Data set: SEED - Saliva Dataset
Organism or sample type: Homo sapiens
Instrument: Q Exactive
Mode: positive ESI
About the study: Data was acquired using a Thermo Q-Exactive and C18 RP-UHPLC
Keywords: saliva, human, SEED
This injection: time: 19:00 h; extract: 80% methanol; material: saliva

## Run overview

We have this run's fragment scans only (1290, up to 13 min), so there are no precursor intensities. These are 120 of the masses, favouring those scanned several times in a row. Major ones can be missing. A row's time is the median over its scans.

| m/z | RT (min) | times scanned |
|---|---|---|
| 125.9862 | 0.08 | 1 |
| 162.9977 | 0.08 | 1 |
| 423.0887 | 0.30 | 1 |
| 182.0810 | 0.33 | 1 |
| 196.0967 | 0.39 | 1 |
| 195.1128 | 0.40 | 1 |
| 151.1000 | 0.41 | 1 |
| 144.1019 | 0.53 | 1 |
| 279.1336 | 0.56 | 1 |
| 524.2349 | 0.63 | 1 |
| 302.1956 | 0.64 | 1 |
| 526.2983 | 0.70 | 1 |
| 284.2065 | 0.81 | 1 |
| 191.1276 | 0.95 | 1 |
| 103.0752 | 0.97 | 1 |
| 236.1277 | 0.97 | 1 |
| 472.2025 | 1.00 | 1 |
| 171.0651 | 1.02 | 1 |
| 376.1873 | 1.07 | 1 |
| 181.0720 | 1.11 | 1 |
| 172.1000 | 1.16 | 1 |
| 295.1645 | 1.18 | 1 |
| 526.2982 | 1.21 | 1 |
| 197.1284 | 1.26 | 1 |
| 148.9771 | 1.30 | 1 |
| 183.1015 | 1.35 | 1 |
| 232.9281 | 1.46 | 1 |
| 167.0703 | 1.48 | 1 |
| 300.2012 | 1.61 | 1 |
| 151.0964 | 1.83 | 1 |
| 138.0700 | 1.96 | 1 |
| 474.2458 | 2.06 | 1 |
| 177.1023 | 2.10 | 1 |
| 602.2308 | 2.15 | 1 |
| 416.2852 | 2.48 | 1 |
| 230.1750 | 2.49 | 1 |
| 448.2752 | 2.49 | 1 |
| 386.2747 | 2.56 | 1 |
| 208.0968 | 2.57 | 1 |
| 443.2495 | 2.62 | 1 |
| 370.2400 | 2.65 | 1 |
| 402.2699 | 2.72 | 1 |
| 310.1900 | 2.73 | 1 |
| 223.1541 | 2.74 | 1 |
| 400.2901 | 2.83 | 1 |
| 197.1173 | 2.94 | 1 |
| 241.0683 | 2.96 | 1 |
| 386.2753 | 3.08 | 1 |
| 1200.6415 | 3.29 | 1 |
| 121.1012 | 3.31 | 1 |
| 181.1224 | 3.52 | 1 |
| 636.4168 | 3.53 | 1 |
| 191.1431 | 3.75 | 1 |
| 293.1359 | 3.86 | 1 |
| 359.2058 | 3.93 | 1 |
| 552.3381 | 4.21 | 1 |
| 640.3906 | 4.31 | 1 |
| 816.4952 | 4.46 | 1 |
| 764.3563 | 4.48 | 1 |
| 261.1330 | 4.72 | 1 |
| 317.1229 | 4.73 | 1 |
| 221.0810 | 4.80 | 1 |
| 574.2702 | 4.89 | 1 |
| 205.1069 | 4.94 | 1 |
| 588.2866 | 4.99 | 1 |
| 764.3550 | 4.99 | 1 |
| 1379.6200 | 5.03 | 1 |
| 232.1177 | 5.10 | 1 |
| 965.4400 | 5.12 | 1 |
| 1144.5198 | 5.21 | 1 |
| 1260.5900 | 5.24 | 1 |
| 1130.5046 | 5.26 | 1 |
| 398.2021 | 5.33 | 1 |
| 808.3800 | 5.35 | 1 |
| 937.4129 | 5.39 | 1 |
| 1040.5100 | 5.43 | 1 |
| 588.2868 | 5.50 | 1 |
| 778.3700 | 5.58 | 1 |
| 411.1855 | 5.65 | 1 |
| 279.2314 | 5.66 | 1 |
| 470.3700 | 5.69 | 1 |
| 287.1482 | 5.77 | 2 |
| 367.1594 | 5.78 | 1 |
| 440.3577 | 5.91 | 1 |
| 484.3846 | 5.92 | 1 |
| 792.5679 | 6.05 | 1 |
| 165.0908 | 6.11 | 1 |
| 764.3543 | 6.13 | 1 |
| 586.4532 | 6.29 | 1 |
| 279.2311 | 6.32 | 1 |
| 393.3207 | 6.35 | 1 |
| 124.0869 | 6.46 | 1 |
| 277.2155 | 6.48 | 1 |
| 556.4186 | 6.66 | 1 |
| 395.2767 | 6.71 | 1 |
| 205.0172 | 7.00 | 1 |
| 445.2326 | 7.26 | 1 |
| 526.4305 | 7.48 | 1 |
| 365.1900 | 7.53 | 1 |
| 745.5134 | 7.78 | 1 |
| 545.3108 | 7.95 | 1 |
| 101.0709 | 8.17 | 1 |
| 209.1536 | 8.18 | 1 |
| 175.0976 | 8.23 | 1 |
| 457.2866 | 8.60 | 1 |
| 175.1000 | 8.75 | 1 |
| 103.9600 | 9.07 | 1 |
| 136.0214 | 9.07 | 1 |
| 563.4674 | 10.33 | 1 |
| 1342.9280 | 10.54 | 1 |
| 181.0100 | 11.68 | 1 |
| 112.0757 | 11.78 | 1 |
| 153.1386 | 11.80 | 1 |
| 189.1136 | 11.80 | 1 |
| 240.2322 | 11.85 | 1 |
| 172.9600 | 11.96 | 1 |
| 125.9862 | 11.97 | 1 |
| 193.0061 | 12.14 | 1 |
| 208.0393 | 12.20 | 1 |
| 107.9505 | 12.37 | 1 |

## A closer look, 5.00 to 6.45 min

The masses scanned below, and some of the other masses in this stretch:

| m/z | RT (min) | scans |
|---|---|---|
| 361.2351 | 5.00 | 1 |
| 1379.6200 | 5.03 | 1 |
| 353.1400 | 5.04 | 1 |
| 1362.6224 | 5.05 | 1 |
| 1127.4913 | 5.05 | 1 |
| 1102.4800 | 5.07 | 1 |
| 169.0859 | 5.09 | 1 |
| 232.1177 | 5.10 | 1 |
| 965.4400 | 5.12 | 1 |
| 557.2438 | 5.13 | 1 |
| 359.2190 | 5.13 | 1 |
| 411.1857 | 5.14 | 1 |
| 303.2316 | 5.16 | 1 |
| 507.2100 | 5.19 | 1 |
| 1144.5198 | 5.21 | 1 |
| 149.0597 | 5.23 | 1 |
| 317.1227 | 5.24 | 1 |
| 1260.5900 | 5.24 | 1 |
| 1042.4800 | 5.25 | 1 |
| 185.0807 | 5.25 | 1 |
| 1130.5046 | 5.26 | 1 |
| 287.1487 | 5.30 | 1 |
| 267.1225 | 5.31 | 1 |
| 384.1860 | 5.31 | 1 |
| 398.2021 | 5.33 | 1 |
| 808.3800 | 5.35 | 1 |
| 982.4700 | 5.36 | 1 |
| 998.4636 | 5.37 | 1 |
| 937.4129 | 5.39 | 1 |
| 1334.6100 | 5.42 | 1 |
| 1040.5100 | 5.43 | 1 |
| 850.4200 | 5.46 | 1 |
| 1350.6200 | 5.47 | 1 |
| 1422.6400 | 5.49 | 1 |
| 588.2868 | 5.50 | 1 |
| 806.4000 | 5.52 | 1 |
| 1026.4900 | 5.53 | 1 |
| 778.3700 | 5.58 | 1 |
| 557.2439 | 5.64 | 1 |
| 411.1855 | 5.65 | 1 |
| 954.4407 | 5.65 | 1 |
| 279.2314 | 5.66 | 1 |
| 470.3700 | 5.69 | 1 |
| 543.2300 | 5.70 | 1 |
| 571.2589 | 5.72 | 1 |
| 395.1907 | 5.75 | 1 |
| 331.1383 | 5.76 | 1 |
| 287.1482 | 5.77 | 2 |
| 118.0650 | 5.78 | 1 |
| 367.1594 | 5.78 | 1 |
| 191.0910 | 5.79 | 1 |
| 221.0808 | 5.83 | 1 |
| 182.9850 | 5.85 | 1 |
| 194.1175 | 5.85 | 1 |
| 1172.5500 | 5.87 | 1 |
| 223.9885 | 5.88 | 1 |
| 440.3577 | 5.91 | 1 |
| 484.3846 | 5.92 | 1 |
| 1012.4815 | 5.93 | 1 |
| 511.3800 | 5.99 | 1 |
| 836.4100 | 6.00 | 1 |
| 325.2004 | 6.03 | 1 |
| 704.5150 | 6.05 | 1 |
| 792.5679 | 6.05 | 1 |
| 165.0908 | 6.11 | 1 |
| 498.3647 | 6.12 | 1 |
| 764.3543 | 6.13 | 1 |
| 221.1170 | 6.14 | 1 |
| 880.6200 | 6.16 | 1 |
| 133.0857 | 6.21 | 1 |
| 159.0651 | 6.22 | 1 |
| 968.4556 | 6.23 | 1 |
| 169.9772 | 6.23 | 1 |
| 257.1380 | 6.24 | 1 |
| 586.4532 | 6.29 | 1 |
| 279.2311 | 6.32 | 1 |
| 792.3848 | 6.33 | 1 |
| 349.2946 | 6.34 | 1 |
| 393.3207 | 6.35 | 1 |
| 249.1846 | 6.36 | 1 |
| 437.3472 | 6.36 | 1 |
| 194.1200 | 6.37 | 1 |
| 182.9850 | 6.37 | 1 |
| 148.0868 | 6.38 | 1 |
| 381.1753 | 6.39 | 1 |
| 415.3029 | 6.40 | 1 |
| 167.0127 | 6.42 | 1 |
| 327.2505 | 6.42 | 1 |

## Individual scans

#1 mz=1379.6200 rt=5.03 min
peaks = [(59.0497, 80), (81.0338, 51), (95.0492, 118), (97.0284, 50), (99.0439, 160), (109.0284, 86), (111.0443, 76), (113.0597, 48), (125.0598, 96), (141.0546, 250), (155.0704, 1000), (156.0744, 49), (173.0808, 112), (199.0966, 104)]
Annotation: Low-mass fragments fit 155.0704 C8H11O3+, 141.0546 C7H9O3+, 125.0598 C7H9O2+, 111.0443 C6H7O2+, 109.0284 C6H5O2+, 97.0284 C5H5O2+, 95.0492 C6H7O+, 81.0338 C5H5O+, 59.0497 C3H7O+.

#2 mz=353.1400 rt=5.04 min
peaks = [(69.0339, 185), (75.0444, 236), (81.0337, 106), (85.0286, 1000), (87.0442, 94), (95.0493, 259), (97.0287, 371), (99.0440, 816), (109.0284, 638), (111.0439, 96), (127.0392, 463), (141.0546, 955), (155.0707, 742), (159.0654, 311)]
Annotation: Tentative formulas, best first: C18H25O5S+, score 0.23. Low-mass fragments fit 159.0654 C7H11O4+, 155.0707 C8H11O3+, 141.0546 C7H9O3+, 127.0392 C6H7O3+, 111.0439 C6H7O2+, 109.0284 C6H5O2+, 99.0440 C5H7O2+, 97.0287 C5H5O2+, 95.0493 C6H7O+, 87.0442 C4H7O2+, 85.0286 C4H5O2+, 81.0337 C5H5O+, 75.0444 C3H7O2+, 69.0339 C4H5O+.

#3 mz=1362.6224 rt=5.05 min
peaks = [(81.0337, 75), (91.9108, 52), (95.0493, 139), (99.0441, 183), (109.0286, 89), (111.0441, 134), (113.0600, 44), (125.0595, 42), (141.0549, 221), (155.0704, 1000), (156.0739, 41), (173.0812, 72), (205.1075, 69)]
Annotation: Low-mass fragments fit 155.0704 C8H11O3+, 141.0549 C7H9O3+, 111.0441 C6H7O2+, 109.0286 C6H5O2+, 99.0441 C5H7O2+, 95.0493 C6H7O+, 81.0337 C5H5O+.

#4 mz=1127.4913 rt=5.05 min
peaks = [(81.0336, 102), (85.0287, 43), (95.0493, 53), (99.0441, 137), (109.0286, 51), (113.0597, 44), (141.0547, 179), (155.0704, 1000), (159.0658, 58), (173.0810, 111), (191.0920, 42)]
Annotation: Tentatively Demethyl chromomycin A4, COC(C(=O)C(O)C(C)O)C1Cc2cc3cc(OC4CC(OC5CC(O)C(OC)C(C)O5)C(OC(C)=O)C(C)O4)c(C)c(O)c3c(O)c2C(=O)C1OC1CC(OC2CC(OC3CC(C)(O)C(O)C(C)O3)C(O)C(C)O2)C(O)CO1 or a related isomer (C54H78O25, [M+H]+). (p = 0.51).
Peak formulas, by exact mass: m/z 81.0336 C5H5O+; m/z 85.0287 C4H5O2+; m/z 95.0493 C6H7O+; m/z 99.0441 C5H7O2+; m/z 109.0286 C6H5O2+; m/z 113.0597 C6H9O2+; m/z 141.0547 C7H9O3+; m/z 155.0704 C8H11O3+; m/z 159.0658 C7H11O4+; m/z 173.0810 C8H13O4+; m/z 191.0920 C8H15O5+

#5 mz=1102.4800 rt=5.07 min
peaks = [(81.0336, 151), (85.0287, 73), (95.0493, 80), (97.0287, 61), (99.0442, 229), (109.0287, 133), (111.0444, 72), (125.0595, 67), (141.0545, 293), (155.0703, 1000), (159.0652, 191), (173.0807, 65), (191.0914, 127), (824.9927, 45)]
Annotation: C44H80NO30+; most likely C22H38O15 as [2M+NH4]+. No structure assigned. This ion alone may not settle the call. (p = 0.71).
Peak formulas, by exact mass: m/z 81.0336 C5H5O+; m/z 85.0287 C4H5O2+; m/z 95.0493 C6H7O+; m/z 97.0287 C5H5O2+; m/z 99.0442 C5H7O2+; m/z 109.0287 C6H5O2+; m/z 111.0444 C6H7O2+; m/z 125.0595 C7H9O2+; m/z 141.0545 C7H9O3+; m/z 155.0703 C8H11O3+; m/z 159.0652 C7H11O4+; m/z 173.0807 C8H13O4+; m/z 191.0914 C8H15O5+

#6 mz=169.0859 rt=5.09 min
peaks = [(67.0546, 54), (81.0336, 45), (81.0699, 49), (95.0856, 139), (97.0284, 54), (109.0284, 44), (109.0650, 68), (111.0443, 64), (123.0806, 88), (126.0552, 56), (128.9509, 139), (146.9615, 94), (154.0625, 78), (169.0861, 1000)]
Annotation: C9H13O3+; most likely C9H12O3 as [M+H]+. No structure assigned. (p = 0.94).
Peak formulas, by exact mass: m/z 67.0546 C5H7+; m/z 81.0336 C5H5O+; m/z 81.0699 C6H9+; m/z 95.0856 C7H11+; m/z 97.0284 C5H5O2+; m/z 109.0284 C6H5O2+; m/z 109.0650 C7H9O+; m/z 111.0443 C6H7O2+; m/z 123.0806 C8H11O+; m/z 154.0625 C8H10O3+•; m/z 169.0861 precursor

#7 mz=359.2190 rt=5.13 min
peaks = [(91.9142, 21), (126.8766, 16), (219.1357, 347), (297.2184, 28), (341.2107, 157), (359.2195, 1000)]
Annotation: C20H32NaO4+; most likely C20H32O4 as [M+Na]+. No structure assigned. (p = 0.98).
Peak formulas, by exact mass: m/z 219.1357 C12H20NaO2+; m/z 297.2184 C19H30NaO+; m/z 359.2195 precursor

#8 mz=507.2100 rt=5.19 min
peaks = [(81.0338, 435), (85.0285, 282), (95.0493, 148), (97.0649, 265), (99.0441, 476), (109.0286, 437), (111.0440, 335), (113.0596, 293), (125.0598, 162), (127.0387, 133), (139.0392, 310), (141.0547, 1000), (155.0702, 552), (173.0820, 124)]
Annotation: Composition C22H35O13+; not identified further. (p = 0.94).
Peak formulas, by exact mass: m/z 81.0338 C5H5O+; m/z 85.0285 C4H5O2+; m/z 95.0493 C6H7O+; m/z 97.0649 C6H9O+; m/z 99.0441 C5H7O2+; m/z 109.0286 C6H5O2+; m/z 111.0440 C6H7O2+; m/z 113.0596 C6H9O2+; m/z 125.0598 C7H9O2+; m/z 127.0387 C6H7O3+; m/z 139.0392 C7H7O3+; m/z 141.0547 C7H9O3+; m/z 155.0702 C8H11O3+

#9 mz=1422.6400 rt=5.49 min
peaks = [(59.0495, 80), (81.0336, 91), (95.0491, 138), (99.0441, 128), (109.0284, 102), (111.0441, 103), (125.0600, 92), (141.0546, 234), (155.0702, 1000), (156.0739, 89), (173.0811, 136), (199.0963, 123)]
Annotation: Low-mass fragments fit 155.0702 C8H11O3+, 141.0546 C7H9O3+, 125.0600 C7H9O2+, 111.0441 C6H7O2+, 109.0284 C6H5O2+, 99.0441 C5H7O2+, 95.0491 C6H7O+, 81.0336 C5H5O+, 59.0495 C3H7O+.

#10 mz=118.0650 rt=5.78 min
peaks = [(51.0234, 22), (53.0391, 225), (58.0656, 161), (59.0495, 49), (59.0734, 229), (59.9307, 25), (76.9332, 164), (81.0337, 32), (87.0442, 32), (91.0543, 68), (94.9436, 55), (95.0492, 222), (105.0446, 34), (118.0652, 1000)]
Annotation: Composition C8H8N+; not identified further.

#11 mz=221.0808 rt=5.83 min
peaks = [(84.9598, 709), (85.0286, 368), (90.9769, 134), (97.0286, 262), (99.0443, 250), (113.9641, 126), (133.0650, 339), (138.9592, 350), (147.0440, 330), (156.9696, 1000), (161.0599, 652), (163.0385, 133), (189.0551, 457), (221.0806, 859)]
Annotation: Ion formula probably C12H13O4+. (p = 0.65).
Peak formulas, by exact mass: m/z 85.0286 C4H5O2+; m/z 97.0286 C5H5O2+; m/z 99.0443 C5H7O2+; m/z 133.0650 C9H9O+; m/z 147.0440 C9H7O2+; m/z 161.0599 C10H9O2+; m/z 163.0385 C9H7O3+; m/z 189.0551 C11H9O3+; m/z 221.0806 precursor

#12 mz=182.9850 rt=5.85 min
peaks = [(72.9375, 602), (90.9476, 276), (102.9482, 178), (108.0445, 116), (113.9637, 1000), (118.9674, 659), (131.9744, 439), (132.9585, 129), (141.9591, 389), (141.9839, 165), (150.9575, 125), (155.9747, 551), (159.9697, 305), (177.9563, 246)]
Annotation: Reads as inorganic or metal-containing ion. (p = 0.80)

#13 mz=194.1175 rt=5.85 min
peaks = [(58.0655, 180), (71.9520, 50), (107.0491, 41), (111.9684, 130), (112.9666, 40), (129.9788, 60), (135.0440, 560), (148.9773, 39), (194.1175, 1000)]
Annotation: Tentatively (4-carboxyphenyl)methyl-trimethylazanium, C[N+](C)(C)Cc1ccc(C(=O)O)cc1 (C11H16NO2, [M]+). (p = 0.52).
Peak formulas, by exact mass: m/z 58.0655 C3H8N+; m/z 107.0491 C7H7O+; m/z 135.0440 C8H7O2+; m/z 194.1175 precursor
Possible structures for C11H16NO2 [M]+ (probability): 52% (4-carboxyphenyl)methyl-trimethylazanium, C[N+](C)(C)Cc1ccc(C(=O)O)cc1; 48% none of these

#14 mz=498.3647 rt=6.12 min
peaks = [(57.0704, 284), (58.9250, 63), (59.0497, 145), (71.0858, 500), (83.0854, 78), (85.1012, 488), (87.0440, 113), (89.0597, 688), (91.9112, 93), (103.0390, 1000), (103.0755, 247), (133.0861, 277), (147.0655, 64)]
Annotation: Tentatively CCCCCCCCCCOCCOCCOCCOCCOCCOCCOCC(=O)O or a related isomer (C24H48O9, [M+NH4]+). (p = 0.60). Likely class: Carboxylic acids and derivatives.
Peak formulas, by exact mass: m/z 57.0704 C4H9+; m/z 59.0497 C3H7O+; m/z 71.0858 C5H11+; m/z 83.0854 C6H11+; m/z 85.1012 C6H13+; m/z 87.0440 C4H7O2+; m/z 89.0597 C4H9O2+; m/z 103.0390 C4H7O3+; m/z 103.0755 C5H11O2+; m/z 133.0861 C6H13O3+; m/z 147.0655 C6H11O4+

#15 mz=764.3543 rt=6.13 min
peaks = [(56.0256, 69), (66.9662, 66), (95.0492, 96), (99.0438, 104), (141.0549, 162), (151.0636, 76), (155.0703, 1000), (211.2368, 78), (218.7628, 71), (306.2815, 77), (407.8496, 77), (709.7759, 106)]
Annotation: C31H58NO20+; most likely C31H54O20 as [M+NH4]+. No structure assigned. A better scan would help confirm this. (p = 0.80).
Peak formulas, by exact mass: m/z 95.0492 C6H7O+; m/z 99.0438 C5H7O2+; m/z 141.0549 C7H9O3+; m/z 155.0703 C8H11O3+

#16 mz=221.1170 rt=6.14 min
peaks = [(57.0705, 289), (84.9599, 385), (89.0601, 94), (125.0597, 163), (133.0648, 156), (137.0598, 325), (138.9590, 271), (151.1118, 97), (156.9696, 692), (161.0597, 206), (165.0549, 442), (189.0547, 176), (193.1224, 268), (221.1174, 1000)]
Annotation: Ion formula probably C13H17O3+. (p = 0.59).
Peak formulas, by exact mass: m/z 57.0705 C4H9+; m/z 125.0597 C7H9O2+; m/z 133.0648 C9H9O+; m/z 137.0598 C8H9O2+; m/z 151.1118 C10H15O+; m/z 161.0597 C10H9O2+; m/z 165.0549 C9H9O3+; m/z 193.1224 C12H17O2+; m/z 221.1174 precursor

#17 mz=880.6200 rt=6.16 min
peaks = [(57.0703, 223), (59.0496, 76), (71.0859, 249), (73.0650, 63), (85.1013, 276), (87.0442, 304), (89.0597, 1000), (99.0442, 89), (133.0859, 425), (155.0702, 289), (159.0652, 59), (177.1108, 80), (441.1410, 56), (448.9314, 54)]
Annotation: C42H90NO17+; most likely C42H86O17 as [M+NH4]+. No structure assigned. (p = 0.76).
Peak formulas, by exact mass: m/z 57.0703 C4H9+; m/z 59.0496 C3H7O+; m/z 71.0859 C5H11+; m/z 73.0650 C4H9O+; m/z 85.1013 C6H13+; m/z 87.0442 C4H7O2+; m/z 89.0597 C4H9O2+; m/z 99.0442 C5H7O2+; m/z 133.0859 C6H13O3+; m/z 155.0702 C8H11O3+; m/z 159.0652 C7H11O4+
Possible structures for C42H86O17 [M+NH4]+ (probability): 47% CCCCCCCCCCOCCOCCOCCOCCOCCOCCOCCOCCOCCOCCOCCOCCOCCOCCOCCOCCO; 53% none of these

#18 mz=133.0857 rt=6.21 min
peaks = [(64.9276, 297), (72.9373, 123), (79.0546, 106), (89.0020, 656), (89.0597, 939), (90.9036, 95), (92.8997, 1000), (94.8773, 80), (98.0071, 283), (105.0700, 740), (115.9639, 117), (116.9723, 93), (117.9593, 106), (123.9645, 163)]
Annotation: Ion formula probably C6H13O3+. This ion alone may not settle the call. Some main peaks are unassigned, so the spectrum may be mixed.

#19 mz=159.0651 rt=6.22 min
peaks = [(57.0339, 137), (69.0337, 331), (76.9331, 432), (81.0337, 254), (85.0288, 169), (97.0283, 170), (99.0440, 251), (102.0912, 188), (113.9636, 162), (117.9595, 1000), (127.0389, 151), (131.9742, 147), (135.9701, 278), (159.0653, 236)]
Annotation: C7H11O4+; most likely C7H10O4 as [M+H]+. No structure assigned.

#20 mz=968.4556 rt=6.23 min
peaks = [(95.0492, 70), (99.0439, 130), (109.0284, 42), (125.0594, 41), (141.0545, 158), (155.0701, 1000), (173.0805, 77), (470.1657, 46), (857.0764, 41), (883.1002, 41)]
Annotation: Low-mass fragments fit 141.0545 C7H9O3+, 99.0439 C5H7O2+, 95.0492 C6H7O+.

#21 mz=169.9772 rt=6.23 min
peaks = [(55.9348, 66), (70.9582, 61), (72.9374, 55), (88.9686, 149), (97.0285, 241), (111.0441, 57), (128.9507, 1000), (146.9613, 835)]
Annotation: Likely iron adduct ion: FeC4H6N2O2+. (p = 0.77)

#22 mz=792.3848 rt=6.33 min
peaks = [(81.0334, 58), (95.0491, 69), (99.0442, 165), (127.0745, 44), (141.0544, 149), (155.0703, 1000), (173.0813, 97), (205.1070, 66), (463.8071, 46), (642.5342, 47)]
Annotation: Low-mass fragments fit 155.0703 C8H11O3+, 99.0442 C5H7O2+, 95.0491 C6H7O+, 81.0334 C5H5O+.

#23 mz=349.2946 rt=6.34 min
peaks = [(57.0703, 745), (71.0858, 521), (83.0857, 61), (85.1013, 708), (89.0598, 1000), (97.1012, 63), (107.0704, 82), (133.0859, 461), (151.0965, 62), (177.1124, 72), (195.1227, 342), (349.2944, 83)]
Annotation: [M+H]+ of C19H40O5; probably 2-[2-[2-(2-undecoxyethoxy)ethoxy]ethoxy]ethanol, CCCCCCCCCCCOCCOCCOCCOCCO or a near isomer. (p = 0.72). Likely class: Organooxygen compounds.
Peak formulas, by exact mass: m/z 57.0703 C4H9+; m/z 71.0858 C5H11+; m/z 83.0857 C6H11+; m/z 85.1013 C6H13+; m/z 97.1012 C7H13+; m/z 107.0704 C4H11O3+; m/z 151.0965 C6H15O4+; m/z 195.1227 C8H19O5+; m/z 349.2944 precursor

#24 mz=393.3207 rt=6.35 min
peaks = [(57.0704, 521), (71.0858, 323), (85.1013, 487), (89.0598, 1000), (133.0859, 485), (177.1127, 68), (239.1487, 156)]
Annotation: [M+H]+ of C21H44O6; probably 2-[2-[2-[2-(2-undecoxyethoxy)ethoxy]ethoxy]ethoxy]ethanol, CCCCCCCCCCCOCCOCCOCCOCCOCCO or a near isomer. (p = 0.71). Likely class: Organooxygen compounds.
Peak formulas, by exact mass: m/z 57.0704 C4H9+; m/z 71.0858 C5H11+; m/z 85.1013 C6H13+; m/z 239.1487 C10H23O6+

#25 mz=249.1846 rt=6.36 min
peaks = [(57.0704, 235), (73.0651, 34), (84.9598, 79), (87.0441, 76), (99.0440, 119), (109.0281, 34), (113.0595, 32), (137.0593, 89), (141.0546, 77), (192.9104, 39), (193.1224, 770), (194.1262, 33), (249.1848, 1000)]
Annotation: Tentatively 3',5'-Bis(tert-butyl)-4'-hydroxyacetophenone, CC(=O)c1cc(C(C)(C)C)c(O)c(C(C)(C)C)c1 or a related isomer (C16H24O2, [M+H]+). (p = 0.54).
Peak formulas, by exact mass: m/z 57.0704 C4H9+; m/z 73.0651 C4H9O+; m/z 87.0441 C4H7O2+; m/z 99.0440 C5H7O2+; m/z 109.0281 C6H5O2+; m/z 113.0595 C6H9O2+; m/z 137.0593 C8H9O2+; m/z 193.1224 C12H17O2+; m/z 249.1848 precursor
Possible structures for C16H24O2 [M+H]+ (probability): 42% 3',5'-Bis(tert-butyl)-4'-hydroxyacetophenone, CC(=O)c1cc(C(C)(C)C)c(O)c(C(C)(C)C)c1; 58% none of these

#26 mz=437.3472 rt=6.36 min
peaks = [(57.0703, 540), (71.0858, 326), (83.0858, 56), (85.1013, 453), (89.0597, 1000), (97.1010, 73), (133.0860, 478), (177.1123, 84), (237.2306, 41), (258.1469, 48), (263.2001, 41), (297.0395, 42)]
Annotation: Tentatively CCCCCCCCCCCOCCOCCOCCOCCOCCOCCO or a related isomer (C23H48O7, [M+H]+). (p = 0.59). Likely class: Organooxygen compounds.
Peak formulas, by exact mass: m/z 57.0703 C4H9+; m/z 71.0858 C5H11+; m/z 83.0858 C6H11+; m/z 85.1013 C6H13+; m/z 89.0597 C4H9O2+; m/z 97.1010 C7H13+; m/z 133.0860 C6H13O3+; m/z 177.1123 C8H17O4+

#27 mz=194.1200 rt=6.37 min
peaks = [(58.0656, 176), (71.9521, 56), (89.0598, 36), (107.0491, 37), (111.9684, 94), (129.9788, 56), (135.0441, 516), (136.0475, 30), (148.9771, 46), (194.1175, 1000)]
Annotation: C11H16NO2+; most likely C11H15NO2 as [M+H]+. No structure assigned. (p = 0.85).
Peak formulas, by exact mass: m/z 58.0656 C3H8N+; m/z 107.0491 C7H7O+; m/z 135.0441 C8H7O2+; m/z 194.1175 precursor
Possible structures for C11H15NO2 [M+H]+ (probability): 35% Butyl 4-aminobenzoate, CCCCOC(=O)c1ccc(N)cc1; 4% pentyl pyridine-4-carboxylate, CCCCCOC(=O)c1ccncc1; 61% none of these

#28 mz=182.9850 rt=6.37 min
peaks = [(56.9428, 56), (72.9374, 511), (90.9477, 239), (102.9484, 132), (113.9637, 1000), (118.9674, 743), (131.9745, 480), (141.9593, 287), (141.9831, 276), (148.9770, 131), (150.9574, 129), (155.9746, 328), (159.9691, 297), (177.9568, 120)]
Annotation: Reads as inorganic or metal-containing ion. (p = 0.80)

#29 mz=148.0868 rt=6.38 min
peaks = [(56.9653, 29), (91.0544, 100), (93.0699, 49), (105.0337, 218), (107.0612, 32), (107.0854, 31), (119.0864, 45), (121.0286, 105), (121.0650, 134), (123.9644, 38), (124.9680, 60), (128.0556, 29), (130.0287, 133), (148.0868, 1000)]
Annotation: Ion formula probably C8H10N3+. A better scan would help confirm this.

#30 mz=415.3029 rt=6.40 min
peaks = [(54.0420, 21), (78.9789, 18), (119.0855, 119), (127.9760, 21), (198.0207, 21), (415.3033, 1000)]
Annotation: Appears at about the same time as scan 24, and the two masses fit one molecule, C21H44O6, as [M+H]+ there and [M+Na]+ here. Tentatively 2-[2-[2-[2-(2-undecoxyethoxy)ethoxy]ethoxy]ethoxy]ethanol, CCCCCCCCCCCOCCOCCOCCOCCOCCO or a related isomer (C21H44O6, [M+Na]+). (p = 0.65). Likely class: Organooxygen compounds. This ion alone may not settle the call.
Peak formulas, by exact mass: m/z 119.0855 C9H11+; m/z 415.3033 precursor

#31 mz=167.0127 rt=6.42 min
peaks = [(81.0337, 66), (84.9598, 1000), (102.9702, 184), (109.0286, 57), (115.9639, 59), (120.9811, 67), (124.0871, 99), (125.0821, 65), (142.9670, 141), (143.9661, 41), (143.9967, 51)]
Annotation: Reads as inorganic or metal-containing ion. (p = 0.80)

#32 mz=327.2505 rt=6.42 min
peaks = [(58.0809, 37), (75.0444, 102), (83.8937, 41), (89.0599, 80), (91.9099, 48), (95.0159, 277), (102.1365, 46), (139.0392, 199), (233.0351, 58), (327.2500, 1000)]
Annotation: Ion formula probably C17H36NaO4+. This ion alone may not settle the call.

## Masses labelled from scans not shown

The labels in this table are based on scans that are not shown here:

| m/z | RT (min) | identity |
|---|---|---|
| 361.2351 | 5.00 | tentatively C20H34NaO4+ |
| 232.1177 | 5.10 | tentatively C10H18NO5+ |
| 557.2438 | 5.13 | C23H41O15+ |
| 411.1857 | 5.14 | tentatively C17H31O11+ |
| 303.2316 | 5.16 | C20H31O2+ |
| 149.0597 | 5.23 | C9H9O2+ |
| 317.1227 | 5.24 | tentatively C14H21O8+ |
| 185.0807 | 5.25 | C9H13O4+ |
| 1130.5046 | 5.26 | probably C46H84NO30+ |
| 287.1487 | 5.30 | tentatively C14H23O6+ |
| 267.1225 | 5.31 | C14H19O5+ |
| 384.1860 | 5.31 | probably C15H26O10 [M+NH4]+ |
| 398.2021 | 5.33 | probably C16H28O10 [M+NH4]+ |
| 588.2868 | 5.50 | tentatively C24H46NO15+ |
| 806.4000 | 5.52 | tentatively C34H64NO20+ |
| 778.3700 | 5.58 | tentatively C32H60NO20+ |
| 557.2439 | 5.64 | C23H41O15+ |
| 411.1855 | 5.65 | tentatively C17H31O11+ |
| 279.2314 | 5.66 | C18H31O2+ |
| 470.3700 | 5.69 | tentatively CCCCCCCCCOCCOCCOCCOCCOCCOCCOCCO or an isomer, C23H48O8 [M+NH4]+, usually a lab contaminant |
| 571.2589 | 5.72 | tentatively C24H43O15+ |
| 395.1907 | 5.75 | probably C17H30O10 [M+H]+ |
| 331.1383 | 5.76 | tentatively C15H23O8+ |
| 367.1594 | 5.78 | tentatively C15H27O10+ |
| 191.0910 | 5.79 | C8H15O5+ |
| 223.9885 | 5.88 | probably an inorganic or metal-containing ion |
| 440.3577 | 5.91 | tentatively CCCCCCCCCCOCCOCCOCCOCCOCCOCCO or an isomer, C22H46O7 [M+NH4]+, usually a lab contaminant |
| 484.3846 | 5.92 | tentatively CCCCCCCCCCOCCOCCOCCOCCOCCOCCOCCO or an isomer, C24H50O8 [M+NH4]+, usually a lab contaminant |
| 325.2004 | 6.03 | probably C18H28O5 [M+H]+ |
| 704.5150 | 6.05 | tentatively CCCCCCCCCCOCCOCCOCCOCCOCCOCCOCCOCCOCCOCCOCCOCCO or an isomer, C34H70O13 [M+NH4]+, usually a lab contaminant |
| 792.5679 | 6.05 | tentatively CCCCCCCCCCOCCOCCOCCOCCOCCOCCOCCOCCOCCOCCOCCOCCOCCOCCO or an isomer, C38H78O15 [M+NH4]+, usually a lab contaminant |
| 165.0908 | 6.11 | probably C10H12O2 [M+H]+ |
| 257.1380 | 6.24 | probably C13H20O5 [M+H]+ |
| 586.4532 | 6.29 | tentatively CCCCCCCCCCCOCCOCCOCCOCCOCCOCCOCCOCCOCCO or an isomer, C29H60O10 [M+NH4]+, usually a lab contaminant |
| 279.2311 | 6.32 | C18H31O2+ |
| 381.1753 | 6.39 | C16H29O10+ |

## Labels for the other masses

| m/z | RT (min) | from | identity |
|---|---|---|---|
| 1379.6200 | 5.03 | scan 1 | unassigned |
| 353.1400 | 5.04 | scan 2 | unassigned |
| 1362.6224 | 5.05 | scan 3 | unassigned |
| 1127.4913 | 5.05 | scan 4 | tentatively Demethyl chromomycin A4 or an isomer, C54H78O25 [M+H]+ |
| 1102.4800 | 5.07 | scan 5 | probably C22H38O15 [2M+NH4]+ |
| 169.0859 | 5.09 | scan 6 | probably C9H12O3 [M+H]+ |
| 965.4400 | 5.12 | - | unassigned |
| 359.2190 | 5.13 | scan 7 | probably C20H32O4 [M+Na]+ |
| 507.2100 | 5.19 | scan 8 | C22H35O13+ |
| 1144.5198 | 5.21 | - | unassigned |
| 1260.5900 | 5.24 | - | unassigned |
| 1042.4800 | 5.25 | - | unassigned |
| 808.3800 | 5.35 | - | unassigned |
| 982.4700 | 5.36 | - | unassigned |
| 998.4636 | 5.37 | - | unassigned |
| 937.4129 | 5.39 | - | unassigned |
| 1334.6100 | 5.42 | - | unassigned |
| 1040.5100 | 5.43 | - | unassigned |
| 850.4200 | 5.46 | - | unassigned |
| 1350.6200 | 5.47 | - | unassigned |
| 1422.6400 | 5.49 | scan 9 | unassigned |
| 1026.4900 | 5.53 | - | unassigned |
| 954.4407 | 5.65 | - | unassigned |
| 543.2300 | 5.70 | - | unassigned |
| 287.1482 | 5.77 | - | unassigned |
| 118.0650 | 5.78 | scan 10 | probably C8H8N+ |
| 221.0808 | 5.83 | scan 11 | tentatively C12H13O4+ |
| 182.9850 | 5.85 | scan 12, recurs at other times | probably an inorganic or metal-containing ion (perhaps background, or a peak's tail) |
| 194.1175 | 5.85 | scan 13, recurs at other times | tentatively (4-carboxyphenyl)methyl-trimethylazanium, C11H16NO2 [M]+, usually a lab contaminant (perhaps background, or a peak's tail) |
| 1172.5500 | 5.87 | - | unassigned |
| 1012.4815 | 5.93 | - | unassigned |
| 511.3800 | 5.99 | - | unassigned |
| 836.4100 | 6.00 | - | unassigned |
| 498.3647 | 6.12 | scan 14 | tentatively CCCCCCCCCCOCCOCCOCCOCCOCCOCCOCC(=O)O or an isomer, C24H48O9 [M+NH4]+, usually a lab contaminant |
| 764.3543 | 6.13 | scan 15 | probably C31H54O20 [M+NH4]+ |
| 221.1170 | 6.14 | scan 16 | tentatively C13H17O3+ |
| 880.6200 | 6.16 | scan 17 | probably C42H86O17 [M+NH4]+, in a PEG-type series, so probably a contaminant |
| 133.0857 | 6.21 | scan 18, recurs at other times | tentatively C6H13O3+ (the spectrum may be mixed) (perhaps background, or a peak's tail) |
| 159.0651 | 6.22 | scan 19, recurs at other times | probably C7H10O4 [M+H]+ (perhaps background, or a peak's tail) |
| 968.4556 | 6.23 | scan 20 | unassigned |
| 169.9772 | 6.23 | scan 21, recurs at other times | probably an iron adduct ion (perhaps background, or a peak's tail) |
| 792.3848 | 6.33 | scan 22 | unassigned |
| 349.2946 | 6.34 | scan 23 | likely 2-[2-[2-(2-undecoxyethoxy)ethoxy]ethoxy]ethanol or an isomer, C19H40O5 [M+H]+, usually a lab contaminant |
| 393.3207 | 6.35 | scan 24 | likely 2-[2-[2-[2-(2-undecoxyethoxy)ethoxy]ethoxy]ethoxy]ethanol or an isomer, C21H44O6 [M+H]+, usually a lab contaminant |
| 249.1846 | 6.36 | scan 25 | tentatively 3',5'-Bis(tert-butyl)-4'-hydroxyacetophenone or an isomer, C16H24O2 [M+H]+, usually a lab contaminant |
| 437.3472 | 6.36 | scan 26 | tentatively CCCCCCCCCCCOCCOCCOCCOCCOCCOCCO or an isomer, C23H48O7 [M+H]+, usually a lab contaminant |
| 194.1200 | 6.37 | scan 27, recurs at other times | probably C11H15NO2 [M+H]+ (perhaps background, or a peak's tail) |
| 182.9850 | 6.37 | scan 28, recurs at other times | probably an inorganic or metal-containing ion (perhaps background, or a peak's tail) |
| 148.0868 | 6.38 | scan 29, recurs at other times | tentatively C8H10N3+ (perhaps background, or a peak's tail) |
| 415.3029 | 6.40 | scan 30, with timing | probably [M+Na]+ of the molecule that gives 393.3207 (C21H44O6), usually a lab contaminant |
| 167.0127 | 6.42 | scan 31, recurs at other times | probably an inorganic or metal-containing ion (perhaps background, or a peak's tail) |
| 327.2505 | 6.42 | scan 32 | tentatively C17H36NaO4+ |

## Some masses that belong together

- At 6.35 min, 2 masses probably come from one molecule, likely 2-[2-[2-[2-(2-undecoxyethoxy)ethoxy]ethoxy]ethoxy]ethanol or an isomer (C21H44O6), usually a lab contaminant: 393.3207 [M+H]+ and 415.3029 [M+Na]+.